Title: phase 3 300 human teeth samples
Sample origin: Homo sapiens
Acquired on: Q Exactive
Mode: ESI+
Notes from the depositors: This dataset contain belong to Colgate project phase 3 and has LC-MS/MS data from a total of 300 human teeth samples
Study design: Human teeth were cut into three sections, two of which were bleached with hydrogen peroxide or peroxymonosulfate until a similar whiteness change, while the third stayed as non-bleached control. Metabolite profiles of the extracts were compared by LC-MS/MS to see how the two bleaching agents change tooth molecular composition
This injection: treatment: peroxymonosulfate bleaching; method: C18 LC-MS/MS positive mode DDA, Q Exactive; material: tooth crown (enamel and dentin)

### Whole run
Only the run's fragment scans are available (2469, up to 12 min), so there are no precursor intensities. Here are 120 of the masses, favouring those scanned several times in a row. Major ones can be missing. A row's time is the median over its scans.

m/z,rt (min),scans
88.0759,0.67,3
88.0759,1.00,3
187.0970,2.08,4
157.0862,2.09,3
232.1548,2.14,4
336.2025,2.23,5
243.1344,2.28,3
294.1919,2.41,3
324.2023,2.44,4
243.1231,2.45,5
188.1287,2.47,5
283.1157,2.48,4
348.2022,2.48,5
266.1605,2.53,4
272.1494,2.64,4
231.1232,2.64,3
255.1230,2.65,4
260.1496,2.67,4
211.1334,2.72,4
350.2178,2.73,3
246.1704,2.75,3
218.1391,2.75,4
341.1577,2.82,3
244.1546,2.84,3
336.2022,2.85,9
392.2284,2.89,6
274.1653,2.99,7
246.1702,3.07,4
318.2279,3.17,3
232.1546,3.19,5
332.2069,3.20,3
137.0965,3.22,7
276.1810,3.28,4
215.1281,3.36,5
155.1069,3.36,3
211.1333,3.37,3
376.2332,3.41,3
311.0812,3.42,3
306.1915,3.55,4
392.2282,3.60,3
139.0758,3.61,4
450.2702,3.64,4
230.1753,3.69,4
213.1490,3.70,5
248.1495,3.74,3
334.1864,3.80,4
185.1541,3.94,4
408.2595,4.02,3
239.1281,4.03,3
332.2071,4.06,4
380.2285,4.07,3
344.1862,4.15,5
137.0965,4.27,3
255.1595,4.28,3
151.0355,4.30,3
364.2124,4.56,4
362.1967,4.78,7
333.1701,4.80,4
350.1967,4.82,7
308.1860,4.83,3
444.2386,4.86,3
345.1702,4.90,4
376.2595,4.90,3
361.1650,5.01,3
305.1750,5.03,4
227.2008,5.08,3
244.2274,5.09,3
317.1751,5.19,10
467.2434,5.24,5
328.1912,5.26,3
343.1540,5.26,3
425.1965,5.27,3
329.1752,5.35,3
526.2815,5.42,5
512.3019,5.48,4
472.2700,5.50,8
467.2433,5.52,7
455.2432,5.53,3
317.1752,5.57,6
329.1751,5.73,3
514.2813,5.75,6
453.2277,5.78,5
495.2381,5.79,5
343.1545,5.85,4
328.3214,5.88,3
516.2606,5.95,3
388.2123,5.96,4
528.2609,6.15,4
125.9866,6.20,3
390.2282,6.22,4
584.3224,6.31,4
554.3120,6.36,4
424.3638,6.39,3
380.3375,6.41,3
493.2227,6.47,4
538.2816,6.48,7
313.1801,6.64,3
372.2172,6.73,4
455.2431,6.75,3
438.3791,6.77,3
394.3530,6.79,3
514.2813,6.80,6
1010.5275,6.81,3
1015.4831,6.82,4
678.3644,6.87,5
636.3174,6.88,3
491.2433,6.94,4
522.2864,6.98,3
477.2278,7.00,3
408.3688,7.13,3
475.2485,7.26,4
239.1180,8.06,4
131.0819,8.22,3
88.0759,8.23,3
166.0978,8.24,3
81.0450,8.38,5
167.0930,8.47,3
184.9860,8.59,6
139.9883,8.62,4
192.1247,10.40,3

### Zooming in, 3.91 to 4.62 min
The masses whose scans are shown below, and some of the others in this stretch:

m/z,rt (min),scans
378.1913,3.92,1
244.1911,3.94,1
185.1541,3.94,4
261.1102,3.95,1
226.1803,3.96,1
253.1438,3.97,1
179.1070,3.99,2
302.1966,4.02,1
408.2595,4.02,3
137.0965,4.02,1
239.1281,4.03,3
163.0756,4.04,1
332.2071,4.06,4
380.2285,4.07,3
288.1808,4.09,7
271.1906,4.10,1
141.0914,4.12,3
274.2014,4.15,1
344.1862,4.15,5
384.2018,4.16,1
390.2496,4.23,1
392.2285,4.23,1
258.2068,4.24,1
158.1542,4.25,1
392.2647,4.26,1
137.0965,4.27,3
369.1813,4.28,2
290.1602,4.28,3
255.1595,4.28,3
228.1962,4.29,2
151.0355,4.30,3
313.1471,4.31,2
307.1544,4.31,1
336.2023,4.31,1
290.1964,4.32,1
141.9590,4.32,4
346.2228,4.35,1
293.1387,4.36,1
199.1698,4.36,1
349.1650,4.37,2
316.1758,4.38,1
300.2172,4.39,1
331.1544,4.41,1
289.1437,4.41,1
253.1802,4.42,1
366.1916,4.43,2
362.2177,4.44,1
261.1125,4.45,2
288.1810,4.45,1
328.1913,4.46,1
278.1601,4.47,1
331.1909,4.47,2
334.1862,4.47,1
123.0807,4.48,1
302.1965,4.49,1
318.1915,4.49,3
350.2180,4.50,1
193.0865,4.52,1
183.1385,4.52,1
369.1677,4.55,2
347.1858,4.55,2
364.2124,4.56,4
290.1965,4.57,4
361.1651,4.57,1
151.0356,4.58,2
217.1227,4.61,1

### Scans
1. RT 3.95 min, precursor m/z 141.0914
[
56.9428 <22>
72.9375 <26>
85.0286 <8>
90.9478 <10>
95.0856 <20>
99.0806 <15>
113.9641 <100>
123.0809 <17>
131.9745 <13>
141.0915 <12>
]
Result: Ion C8H13O2+, likely [M+H]+ of C8H12O2; structure open. Much of the strong signal is not assigned to this ion.

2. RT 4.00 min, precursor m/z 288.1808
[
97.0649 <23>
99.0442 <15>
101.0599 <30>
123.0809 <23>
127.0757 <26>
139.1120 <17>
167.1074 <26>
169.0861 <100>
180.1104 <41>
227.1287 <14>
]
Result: Ion C14H26NO5+, likely [M+NH4]+ of C14H22O5; structure open. Confidence 0.75.
Annotated peaks: 97.0649: C6H9O+; 99.0442: C5H7O2+; 101.0599: C5H9O2+; 127.0757: C7H11O2+; 139.1120: C9H15O+; 167.1074: C10H15O2+; 169.0861: C9H13O3+; 227.1287: C12H19O4+ (C2H7NO lost)

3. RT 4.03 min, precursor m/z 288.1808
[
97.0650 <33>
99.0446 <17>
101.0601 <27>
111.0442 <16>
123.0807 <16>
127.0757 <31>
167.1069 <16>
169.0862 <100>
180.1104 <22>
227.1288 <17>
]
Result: Ion C14H26NO5+, likely [M+NH4]+ of C14H22O5; structure open. Confidence 0.75.
Annotated peaks: 97.0650: C6H9O+; 99.0446: C5H7O2+; 101.0601: C5H9O2+; 111.0442: C6H7O2+; 127.0757: C7H11O2+; 167.1069: C10H15O2+; 169.0862: C9H13O3+; 227.1288: C12H19O4+ (C2H7NO lost)

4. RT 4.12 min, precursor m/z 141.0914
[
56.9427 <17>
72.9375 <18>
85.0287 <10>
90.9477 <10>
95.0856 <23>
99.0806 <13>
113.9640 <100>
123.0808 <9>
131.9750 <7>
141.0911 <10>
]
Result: Ion C8H13O2+, likely [M+H]+ of C8H12O2; structure open. Much of the strong signal is not assigned to this ion.

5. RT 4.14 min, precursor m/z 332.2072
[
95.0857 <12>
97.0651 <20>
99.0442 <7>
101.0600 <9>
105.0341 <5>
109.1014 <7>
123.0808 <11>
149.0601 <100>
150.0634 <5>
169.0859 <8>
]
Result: Ion C16H30NO6+, likely [M+NH4]+ of C16H26O6; structure open. This scan alone may not settle the call. Confidence 0.82.
Annotated peaks: 95.0857: C7H11+; 97.0651: C6H9O+; 99.0442: C5H7O2+; 101.0600: C5H9O2+; 105.0341: C7H5O+; 109.1014: C8H13+; 149.0601: C9H9O2+; 169.0859: C9H13O3+

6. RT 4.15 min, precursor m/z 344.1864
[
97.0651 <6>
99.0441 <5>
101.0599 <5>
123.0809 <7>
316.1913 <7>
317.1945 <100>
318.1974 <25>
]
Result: Ion formula C20H26NO4+; adduct and structure open. This scan alone may not settle the call. Much of the strong signal is not assigned to this ion.

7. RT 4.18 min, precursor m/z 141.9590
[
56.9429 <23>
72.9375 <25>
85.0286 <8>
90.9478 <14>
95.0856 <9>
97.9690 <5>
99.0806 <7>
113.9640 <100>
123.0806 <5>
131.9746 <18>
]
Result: Probably not a sample metabolite as such: iron adduct ion, FeC3H4NO2+. Confidence 0.97.

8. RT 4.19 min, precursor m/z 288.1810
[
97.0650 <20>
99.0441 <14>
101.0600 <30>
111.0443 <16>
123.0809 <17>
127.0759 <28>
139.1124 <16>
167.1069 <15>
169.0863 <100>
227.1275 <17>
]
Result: Ion C14H26NO5+, likely [M+NH4]+ of C14H22O5; structure open. Confidence 0.77.
Annotated peaks: 97.0650: C6H9O+; 99.0441: C5H7O2+; 101.0600: C5H9O2+; 111.0443: C6H7O2+; 127.0759: C7H11O2+; 139.1124: C9H15O+; 167.1069: C10H15O2+; 169.0863: C9H13O3+; 227.1275: C12H19O4+ (C2H7NO lost)

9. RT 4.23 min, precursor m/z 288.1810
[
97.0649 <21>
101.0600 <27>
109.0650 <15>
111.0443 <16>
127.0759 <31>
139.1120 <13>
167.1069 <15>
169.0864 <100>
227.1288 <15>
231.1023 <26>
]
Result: Ion C14H26NO5+, likely [M+NH4]+ of C14H22O5; structure open. Confidence 0.75.
Annotated peaks: 97.0649: C6H9O+; 101.0600: C5H9O2+; 109.0650: C7H9O+; 111.0443: C6H7O2+; 127.0759: C7H11O2+; 139.1120: C9H15O+; 167.1069: C10H15O2+; 169.0864: C9H13O3+; 227.1288: C12H19O4+ (C2H7NO lost)

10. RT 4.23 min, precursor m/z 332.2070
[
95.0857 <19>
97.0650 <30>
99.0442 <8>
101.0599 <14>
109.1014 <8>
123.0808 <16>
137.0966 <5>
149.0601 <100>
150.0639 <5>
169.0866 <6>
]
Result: Ion C16H30NO6+, likely [M+NH4]+ of C16H26O6; structure open. This scan alone may not settle the call. Confidence 0.80.
Annotated peaks: 95.0857: C7H11+; 97.0650: C6H9O+; 99.0442: C5H7O2+; 101.0599: C5H9O2+; 109.1014: C8H13+; 137.0966: C9H13O+; 149.0601: C9H9O2+; 169.0866: C9H13O3+

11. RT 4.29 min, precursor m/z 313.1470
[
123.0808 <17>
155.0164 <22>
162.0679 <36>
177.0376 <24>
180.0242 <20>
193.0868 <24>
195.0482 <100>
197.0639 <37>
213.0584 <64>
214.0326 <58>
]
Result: Not annotated.

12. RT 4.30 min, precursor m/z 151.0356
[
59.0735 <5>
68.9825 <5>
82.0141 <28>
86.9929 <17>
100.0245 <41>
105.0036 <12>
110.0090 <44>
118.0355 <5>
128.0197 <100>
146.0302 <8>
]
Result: Probably not a sample metabolite as such: magnesium adduct ion, MgC5H7N2O2+. Confidence 0.79.

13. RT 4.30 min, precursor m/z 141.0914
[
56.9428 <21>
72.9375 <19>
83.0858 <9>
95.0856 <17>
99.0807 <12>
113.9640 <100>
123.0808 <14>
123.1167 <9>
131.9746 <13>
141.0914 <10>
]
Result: Ion C8H13O2+, likely [M+H]+ of C8H12O2; structure open. Much of the strong signal is not assigned to this ion.

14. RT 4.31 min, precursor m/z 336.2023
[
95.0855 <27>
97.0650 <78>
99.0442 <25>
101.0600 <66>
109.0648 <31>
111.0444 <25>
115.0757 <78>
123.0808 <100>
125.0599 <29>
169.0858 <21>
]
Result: Ion C15H30NO7+, likely [M+NH4]+ of C15H26O7; structure open. Confidence 0.87.
Annotated peaks: 95.0855: C7H11+; 97.0650: C6H9O+; 99.0442: C5H7O2+; 101.0600: C5H9O2+; 109.0648: C7H9O+; 111.0444: C6H7O2+; 115.0757: C6H11O2+; 125.0599: C7H9O2+; 169.0858: C9H13O3+

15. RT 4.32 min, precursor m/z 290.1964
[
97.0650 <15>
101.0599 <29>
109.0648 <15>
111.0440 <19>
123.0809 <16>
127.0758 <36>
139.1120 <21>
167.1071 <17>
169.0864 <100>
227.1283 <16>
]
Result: Ion C14H28NO5+, likely [M+NH4]+ of C14H24O5; structure open. Confidence 0.88.
Annotated peaks: 97.0650: C6H9O+; 101.0599: C5H9O2+; 109.0648: C7H9O+; 111.0440: C6H7O2+; 127.0758: C7H11O2+; 139.1120: C9H15O+; 227.1283: C12H19O4+

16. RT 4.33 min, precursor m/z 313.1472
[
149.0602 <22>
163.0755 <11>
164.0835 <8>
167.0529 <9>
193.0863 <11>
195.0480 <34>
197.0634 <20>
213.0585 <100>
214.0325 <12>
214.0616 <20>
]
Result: Formula candidates: C16H25O4S+ 0.61. Top candidate: [M+H]+ of C16H24O4S. If C16H25O4S+: assigned product ions: 213.0585 C10H13O3S+, 197.0634 C10H13O2S+, 195.0480 C10H11O2S+, 193.0863 C11H13O3+, 167.0529 C9H11OS+, 163.0755 C10H11O2+, 149.0602 C9H9O2+.

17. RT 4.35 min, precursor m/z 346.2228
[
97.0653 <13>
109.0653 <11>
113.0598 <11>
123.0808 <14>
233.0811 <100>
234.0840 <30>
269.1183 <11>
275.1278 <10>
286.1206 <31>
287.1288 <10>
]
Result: Ion formula C17H32NO6+; adduct and structure open. This scan alone may not settle the call. Much of the strong signal is not assigned to this ion.

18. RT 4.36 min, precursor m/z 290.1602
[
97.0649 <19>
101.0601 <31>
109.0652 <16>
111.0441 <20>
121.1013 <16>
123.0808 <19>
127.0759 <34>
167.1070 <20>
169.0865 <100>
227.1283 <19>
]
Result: Ion C13H24NO6+, likely [M+NH4]+ of C13H20O6; structure open. Confidence 0.89.
Annotated peaks: 97.0649: C6H9O+; 101.0601: C5H9O2+; 109.0652: C7H9O+; 111.0441: C6H7O2+; 121.1013: C9H13+; 127.0759: C7H11O2+; 167.1070: C10H15O2+; 169.0865: C9H13O3+; 227.1283: C12H19O4+ (CH5NO2 lost)
Chance of each structure for C13H20O6 [M+NH4]+: 6,8-dioxotridecanedioic acid, O=C(O)CCCCC(=O)CC(=O)CCCCC(=O)O 0.05; CCC1CC(=O)OC(C)CC(=O)OC(C)CC(=O)O1 0.03; CC(C)(CC(=O)CC(=O)CC(C)(C)C(=O)O)C(=O)O (in silico) 0.03; none of these 0.89

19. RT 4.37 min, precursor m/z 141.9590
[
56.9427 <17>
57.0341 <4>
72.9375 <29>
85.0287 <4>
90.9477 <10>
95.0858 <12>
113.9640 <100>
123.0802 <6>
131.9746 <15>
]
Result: Probably not a sample metabolite as such: iron adduct ion, FeC3H4NO2+. Confidence 0.97.

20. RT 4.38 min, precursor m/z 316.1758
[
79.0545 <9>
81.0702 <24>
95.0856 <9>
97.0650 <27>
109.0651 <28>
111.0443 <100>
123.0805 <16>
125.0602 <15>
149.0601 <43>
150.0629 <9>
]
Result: Ion C15H26NO6+, likely [M+NH4]+ of C15H22O6; structure open. Confidence 0.71.
Annotated peaks: 79.0545: C6H7+; 81.0702: C6H9+; 95.0856: C7H11+; 97.0650: C6H9O+; 109.0651: C7H9O+; 111.0443: C6H7O2+; 125.0602: C7H9O2+; 149.0601: C9H9O2+

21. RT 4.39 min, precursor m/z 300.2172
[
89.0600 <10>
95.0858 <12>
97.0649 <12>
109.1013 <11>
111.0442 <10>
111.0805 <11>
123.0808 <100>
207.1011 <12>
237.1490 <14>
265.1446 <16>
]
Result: Tentative composition C16H30NO4+. Confidence 0.68.
Annotated peaks: 95.0858: C7H11+; 97.0649: C6H9O+; 109.1013: C8H13+; 111.0442: C6H7O2+; 111.0805: C7H11O+; 237.1490: C14H21O3+

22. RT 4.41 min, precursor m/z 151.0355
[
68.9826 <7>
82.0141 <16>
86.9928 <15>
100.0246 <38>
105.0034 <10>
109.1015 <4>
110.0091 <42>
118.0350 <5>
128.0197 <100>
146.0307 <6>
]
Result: Probably not a sample metabolite as such: magnesium adduct ion, MgC5H7N2O2+. Confidence 0.79.

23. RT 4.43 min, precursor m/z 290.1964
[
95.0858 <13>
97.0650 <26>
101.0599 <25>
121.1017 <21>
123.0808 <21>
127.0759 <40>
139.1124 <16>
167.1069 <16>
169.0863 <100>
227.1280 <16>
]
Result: Ion C14H28NO5+, likely [M+NH4]+ of C14H24O5; structure open. Confidence 0.89.
Annotated peaks: 95.0858: C7H11+; 97.0650: C6H9O+; 101.0599: C5H9O2+; 121.1017: C9H13+; 127.0759: C7H11O2+; 139.1124: C9H15O+; 227.1280: C12H19O4+

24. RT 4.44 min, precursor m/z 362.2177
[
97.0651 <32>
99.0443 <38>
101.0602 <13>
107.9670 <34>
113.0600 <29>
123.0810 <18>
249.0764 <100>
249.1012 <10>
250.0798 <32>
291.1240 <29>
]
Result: Ion formula C17H32NO7+; adduct and structure open. This scan alone may not settle the call. Much of the strong signal is not assigned to this ion.

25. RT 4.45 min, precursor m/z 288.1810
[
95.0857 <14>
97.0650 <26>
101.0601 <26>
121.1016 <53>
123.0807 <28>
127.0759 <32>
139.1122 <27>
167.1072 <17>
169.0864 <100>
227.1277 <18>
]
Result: Ion C14H26NO5+, likely [M+NH4]+ of C14H22O5; structure open. Confidence 0.76.
Annotated peaks: 95.0857: C7H11+; 97.0650: C6H9O+; 101.0601: C5H9O2+; 121.1016: C9H13+; 127.0759: C7H11O2+; 139.1122: C9H15O+; 167.1072: C10H15O2+; 169.0864: C9H13O3+; 227.1277: C12H19O4+ (C2H7NO lost)

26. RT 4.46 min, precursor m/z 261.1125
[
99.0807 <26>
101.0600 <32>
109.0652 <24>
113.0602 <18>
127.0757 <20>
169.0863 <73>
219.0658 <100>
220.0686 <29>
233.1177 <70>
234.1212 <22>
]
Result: Ion formula C15H17O4+; adduct and structure open. Confidence 1.00.
Annotated peaks: 99.0807: C6H11O+; 101.0600: C5H9O2+; 109.0652: C7H9O+; 113.0602: C6H9O2+; 127.0757: C7H11O2+; 169.0863: C9H13O3+ (C6H4O lost); 219.0658: C12H11O4+ (C3H6 lost); 233.1177: C14H17O3+ (CO lost)

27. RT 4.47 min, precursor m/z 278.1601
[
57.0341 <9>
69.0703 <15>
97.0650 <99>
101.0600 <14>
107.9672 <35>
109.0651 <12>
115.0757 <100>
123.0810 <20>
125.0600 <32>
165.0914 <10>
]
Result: Ion C12H24NO6+, likely [M+NH4]+ of C12H20O6; structure open. Confidence 0.91.
Annotated peaks: 57.0341: C3H5O+; 69.0703: C5H9+; 97.0650: C6H9O+; 101.0600: C5H9O2+; 109.0651: C7H9O+; 115.0757: C6H11O2+; 125.0600: C7H9O2+; 165.0914: C10H13O2+

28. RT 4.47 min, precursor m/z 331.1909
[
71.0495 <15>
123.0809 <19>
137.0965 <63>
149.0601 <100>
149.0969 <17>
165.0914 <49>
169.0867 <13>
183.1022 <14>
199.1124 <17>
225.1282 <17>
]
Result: Ion formula C20H27O4+; adduct and structure open. Confidence 1.00.
Annotated peaks: 71.0495: C4H7O+; 137.0965: C9H13O+; 149.0601: C9H9O2+; 149.0969: C10H13O+; 165.0914: C10H13O2+; 169.0867: C9H13O3+; 183.1022: C10H15O3+; 199.1124: C14H15O+; 225.1282: C16H17O+

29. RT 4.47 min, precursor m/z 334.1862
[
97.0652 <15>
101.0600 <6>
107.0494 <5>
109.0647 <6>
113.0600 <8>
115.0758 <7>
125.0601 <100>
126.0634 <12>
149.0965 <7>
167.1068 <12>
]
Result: Ion C15H28NO7+, likely [M+NH4]+ of C15H24O7; structure open. Confidence 0.87.
Annotated peaks: 97.0652: C6H9O+; 101.0600: C5H9O2+; 107.0494: C7H7O+; 109.0647: C7H9O+; 113.0600: C6H9O2+; 115.0758: C6H11O2+; 125.0601: C7H9O2+; 149.0965: C10H13O+; 167.1068: C10H15O2+

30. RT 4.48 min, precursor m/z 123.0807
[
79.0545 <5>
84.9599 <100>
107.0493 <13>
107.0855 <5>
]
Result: Ion C8H11O+, likely [M+H]+ of C8H10O; structure open. Much of the strong signal is not assigned to this ion.

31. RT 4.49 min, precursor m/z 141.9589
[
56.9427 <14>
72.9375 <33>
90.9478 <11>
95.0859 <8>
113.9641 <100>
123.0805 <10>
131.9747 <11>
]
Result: Probably not a sample metabolite as such: iron adduct ion, FeC3H4NO2+. Confidence 0.97.

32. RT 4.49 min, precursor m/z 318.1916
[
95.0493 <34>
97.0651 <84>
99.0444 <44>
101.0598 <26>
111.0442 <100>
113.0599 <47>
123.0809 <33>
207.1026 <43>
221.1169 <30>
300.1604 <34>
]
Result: Tentative composition C15H28NO6+. Confidence 0.76.
Annotated peaks: 95.0493: C6H7O+; 97.0651: C6H9O+; 99.0444: C5H7O2+; 101.0598: C5H9O2+; 111.0442: C6H7O2+; 113.0599: C6H9O2+; 207.1026: C12H15O3+; 221.1169: C13H17O3+
Chance of each structure for C15H24O6 [M+NH4]+: C=CCOC1C(C2COC(C)(C)O2)OC2OC(C)(C)OC21 0.05; CC=COC1C(C2COC(C)(C)O2)OC2OC(C)(C)OC21 0.04; COC(=O)C=C(C)CC1OCC(C)(O)C2OC(C)(C)OC12 0.03; none of these 0.88

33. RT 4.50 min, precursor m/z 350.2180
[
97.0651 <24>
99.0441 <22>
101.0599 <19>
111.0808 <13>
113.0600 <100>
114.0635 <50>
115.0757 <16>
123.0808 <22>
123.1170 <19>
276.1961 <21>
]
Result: Ion C16H32NO7+, likely [M+NH4]+ of C16H28O7; structure open. Confidence 0.95.
Annotated peaks: 97.0651: C6H9O+; 99.0441: C5H7O2+; 101.0599: C5H9O2+; 111.0808: C7H11O+; 113.0600: C6H9O2+; 115.0757: C6H11O2+; 123.1170: C9H15+

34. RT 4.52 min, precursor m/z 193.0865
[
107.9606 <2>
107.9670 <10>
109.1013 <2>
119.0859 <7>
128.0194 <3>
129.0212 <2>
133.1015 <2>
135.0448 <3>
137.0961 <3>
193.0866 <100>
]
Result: Tentative composition C11H13O3+. This scan alone may not settle the call. Confidence 0.75.
Annotated peaks: 109.1013: C8H13+ (C3O3 lost); 119.0859: C9H11+ (C2H2O3 lost); 135.0448: C8H7O2+ (C3H6O lost); 137.0961: C9H13O+ (C2O2 lost); 193.0866: precursor
Chance of each structure for C11H12O3 [M+H]+: Ethyl benzoylacetate, CCOC(=O)CC(=O)c1ccccc1 0.07; [(E)-4-hydroxybut-2-enyl] benzoate, O=C(OCC=CCO)c1ccccc1 0.04; none of these 0.89

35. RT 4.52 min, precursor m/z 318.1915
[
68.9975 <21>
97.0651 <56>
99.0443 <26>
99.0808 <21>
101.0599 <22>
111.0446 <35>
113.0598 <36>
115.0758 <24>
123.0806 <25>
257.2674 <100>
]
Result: Ion C15H28NO6+, likely [M+NH4]+ of C15H24O6; structure open. Confidence 0.91.
Annotated peaks: 68.9975: C3HO2+; 97.0651: C6H9O+; 99.0443: C5H7O2+; 99.0808: C6H11O+; 101.0599: C5H9O2+; 111.0446: C6H7O2+; 113.0598: C6H9O2+; 115.0758: C6H11O2+

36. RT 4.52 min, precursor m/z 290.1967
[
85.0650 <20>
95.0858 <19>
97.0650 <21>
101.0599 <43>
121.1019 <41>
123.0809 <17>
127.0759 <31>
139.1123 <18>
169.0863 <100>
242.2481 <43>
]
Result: Tentative composition C14H28NO5+. Confidence 0.75.
Annotated peaks: 85.0650: C5H9O+; 95.0858: C7H11+; 97.0650: C6H9O+; 101.0599: C5H9O2+; 121.1019: C9H13+; 127.0759: C7H11O2+; 139.1123: C9H15O+

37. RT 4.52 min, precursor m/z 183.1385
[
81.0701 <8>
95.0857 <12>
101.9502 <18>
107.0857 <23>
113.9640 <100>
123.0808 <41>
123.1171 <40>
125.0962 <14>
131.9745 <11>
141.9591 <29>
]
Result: Ion C11H19O2+, likely [M+H]+ of C11H18O2; structure open. Much of the strong signal is not assigned to this ion.

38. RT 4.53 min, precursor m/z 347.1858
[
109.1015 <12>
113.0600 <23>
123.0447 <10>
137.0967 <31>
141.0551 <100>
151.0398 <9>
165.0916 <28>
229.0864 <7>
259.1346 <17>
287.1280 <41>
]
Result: Ion formula C20H27O5+; adduct and structure open. Confidence 0.98.
Annotated peaks: 109.1015: C8H13+; 113.0600: C6H9O2+; 123.0447: C7H7O2+; 137.0967: C9H13O+; 141.0551: C7H9O3+; 151.0398: C8H7O3+; 165.0916: C10H13O2+; 229.0864: C14H13O3+; 259.1346: C16H19O3+ (C4H8O2 lost); 287.1280: C17H19O4+ (C3H8O lost)

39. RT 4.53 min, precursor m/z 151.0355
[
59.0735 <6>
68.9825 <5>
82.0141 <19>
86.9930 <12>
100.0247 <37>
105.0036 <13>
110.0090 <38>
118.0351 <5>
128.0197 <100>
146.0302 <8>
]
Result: Probably not a sample metabolite as such: magnesium adduct ion, MgC5H7N2O2+. Confidence 0.79.

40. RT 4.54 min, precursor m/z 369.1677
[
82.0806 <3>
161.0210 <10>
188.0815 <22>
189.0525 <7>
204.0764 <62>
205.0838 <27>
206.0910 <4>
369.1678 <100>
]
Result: Ion C20H26NaO5+, likely [M+Na]+ of C20H26O5; structure open. Confidence 0.86.
Annotated peaks: 161.0210: C7H6NaO3+; 188.0815: C10H13NaO2+•; 189.0525: C9H10NaO3+; 204.0764: C10H13NaO3+•; 205.0838: C10H14NaO3+; 369.1678: precursor

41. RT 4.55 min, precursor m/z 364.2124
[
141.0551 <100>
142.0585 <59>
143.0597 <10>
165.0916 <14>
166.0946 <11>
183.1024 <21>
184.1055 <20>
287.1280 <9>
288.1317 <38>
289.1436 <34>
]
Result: Appears at about the same time as scan 40, and the two masses fit one molecule, C20H26O5, as [M+Na]+ there and [M+NH4]+ here. The ion is then C20H30NO5+.
Annotated peaks: 141.0551: C7H9O3+; 165.0916: C10H13O2+; 183.1024: C10H15O3+; 287.1280: C17H19O4+; 289.1436: C17H21O4+ (C3H9NO lost)

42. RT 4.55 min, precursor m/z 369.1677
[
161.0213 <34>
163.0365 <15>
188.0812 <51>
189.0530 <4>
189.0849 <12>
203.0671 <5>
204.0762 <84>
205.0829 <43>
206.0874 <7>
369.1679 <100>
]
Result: Ion C20H26NaO5+, likely [M+Na]+ of C20H26O5; structure open. Confidence 0.85.
Annotated peaks: 161.0213: C7H6NaO3+; 163.0365: C7H8NaO3+; 188.0812: C10H13NaO2+•; 189.0530: C9H10NaO3+; 204.0762: C10H13NaO3+•; 369.1679: precursor

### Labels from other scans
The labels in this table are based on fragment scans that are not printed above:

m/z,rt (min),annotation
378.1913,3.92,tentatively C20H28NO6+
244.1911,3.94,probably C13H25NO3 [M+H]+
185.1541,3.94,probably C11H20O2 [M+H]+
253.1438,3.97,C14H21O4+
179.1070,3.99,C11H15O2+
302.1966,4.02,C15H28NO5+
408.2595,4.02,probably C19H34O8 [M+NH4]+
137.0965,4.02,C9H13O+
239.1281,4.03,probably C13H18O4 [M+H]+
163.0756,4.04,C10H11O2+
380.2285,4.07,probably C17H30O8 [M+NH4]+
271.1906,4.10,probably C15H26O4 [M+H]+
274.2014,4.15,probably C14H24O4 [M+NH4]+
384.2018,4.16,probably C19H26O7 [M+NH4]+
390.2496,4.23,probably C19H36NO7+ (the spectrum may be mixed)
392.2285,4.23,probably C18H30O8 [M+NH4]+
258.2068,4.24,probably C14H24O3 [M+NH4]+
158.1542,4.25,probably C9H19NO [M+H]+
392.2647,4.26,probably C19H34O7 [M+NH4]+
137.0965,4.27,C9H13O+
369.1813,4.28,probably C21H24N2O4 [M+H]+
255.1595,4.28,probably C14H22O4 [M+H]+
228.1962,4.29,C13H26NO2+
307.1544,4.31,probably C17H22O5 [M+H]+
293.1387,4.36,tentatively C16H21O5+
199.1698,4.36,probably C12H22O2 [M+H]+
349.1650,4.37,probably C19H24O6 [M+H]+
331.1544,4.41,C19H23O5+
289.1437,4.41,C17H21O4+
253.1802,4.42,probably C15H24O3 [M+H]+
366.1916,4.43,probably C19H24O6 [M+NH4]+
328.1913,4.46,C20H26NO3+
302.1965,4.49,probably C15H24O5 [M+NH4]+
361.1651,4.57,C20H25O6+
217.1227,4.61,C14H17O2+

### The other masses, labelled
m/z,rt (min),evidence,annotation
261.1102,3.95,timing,probably [M+Na]+ of the molecule that gives 239.1281 (C13H18O4)
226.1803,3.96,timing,probably [M+H-H2O]+ of the molecule that gives 244.1911 (C13H25NO3)
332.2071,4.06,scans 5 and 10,probably C16H26O6 [M+NH4]+
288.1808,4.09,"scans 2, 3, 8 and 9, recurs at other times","probably C14H22O5 [M+NH4]+ (perhaps background, or a peak's tail)"
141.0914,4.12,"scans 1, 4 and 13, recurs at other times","probably C8H12O2 [M+H]+ (the spectrum may be mixed) (perhaps background, or a peak's tail)"
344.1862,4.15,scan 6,probably C20H26NO4+ (the spectrum may be mixed)
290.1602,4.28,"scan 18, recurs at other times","probably C13H20O6 [M+NH4]+ (perhaps background, or a peak's tail)"
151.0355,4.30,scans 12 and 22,probably a magnesium adduct ion
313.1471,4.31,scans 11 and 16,no label
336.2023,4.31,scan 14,probably C15H26O7 [M+NH4]+
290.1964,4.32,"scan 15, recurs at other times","probably C14H24O5 [M+NH4]+ (perhaps background, or a peak's tail)"
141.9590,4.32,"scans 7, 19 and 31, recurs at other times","probably an iron adduct ion (perhaps background, or a peak's tail)"
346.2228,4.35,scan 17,probably C17H32NO6+ (the spectrum may be mixed)
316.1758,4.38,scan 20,probably C15H22O6 [M+NH4]+
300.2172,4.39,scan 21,tentatively C16H30NO4+
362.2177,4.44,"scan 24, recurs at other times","probably C17H32NO7+ (the spectrum may be mixed) (perhaps background, or a peak's tail)"
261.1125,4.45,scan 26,C15H17O4+
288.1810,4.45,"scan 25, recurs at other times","probably C14H22O5 [M+NH4]+ (perhaps background, or a peak's tail)"
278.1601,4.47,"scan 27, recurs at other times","probably C12H20O6 [M+NH4]+ (perhaps background, or a peak's tail)"
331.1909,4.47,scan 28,C20H27O4+
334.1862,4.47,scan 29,probably C15H24O7 [M+NH4]+
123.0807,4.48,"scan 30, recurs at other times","probably C8H10O [M+H]+ (the spectrum may be mixed) (perhaps background, or a peak's tail)"
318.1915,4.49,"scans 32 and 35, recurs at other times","probably C15H24O6 [M+NH4]+ (perhaps background, or a peak's tail)"
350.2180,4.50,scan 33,probably C16H28O7 [M+NH4]+
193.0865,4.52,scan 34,tentatively C11H13O3+
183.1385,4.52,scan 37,probably C11H18O2 [M+H]+ (the spectrum may be mixed)
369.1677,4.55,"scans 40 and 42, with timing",probably [M+Na]+ of the molecule that gives 364.2124 (C20H26O5)
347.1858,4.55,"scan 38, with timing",probably [M+H]+ of the molecule that gives 364.2124 (C20H26O5)
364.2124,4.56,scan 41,probably C20H26O5 [M+NH4]+
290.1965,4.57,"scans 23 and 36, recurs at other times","probably C14H24O5 [M+NH4]+ (perhaps background, or a peak's tail)"
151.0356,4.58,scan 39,probably a magnesium adduct ion

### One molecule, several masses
- At 3.94 min, 2 masses probably come from one molecule, C13H25NO3: 244.1911 [M+H]+ and 226.1803 [M+H-H2O]+.
- At 4.03 min, 2 masses probably come from one molecule, C13H18O4: 239.1281 [M+H]+ and 261.1102 [M+Na]+.
- At 4.56 min, 3 masses probably come from one molecule, C20H26O5: 364.2124 [M+NH4]+, 347.1858 [M+H]+ and 369.1677 [M+Na]+.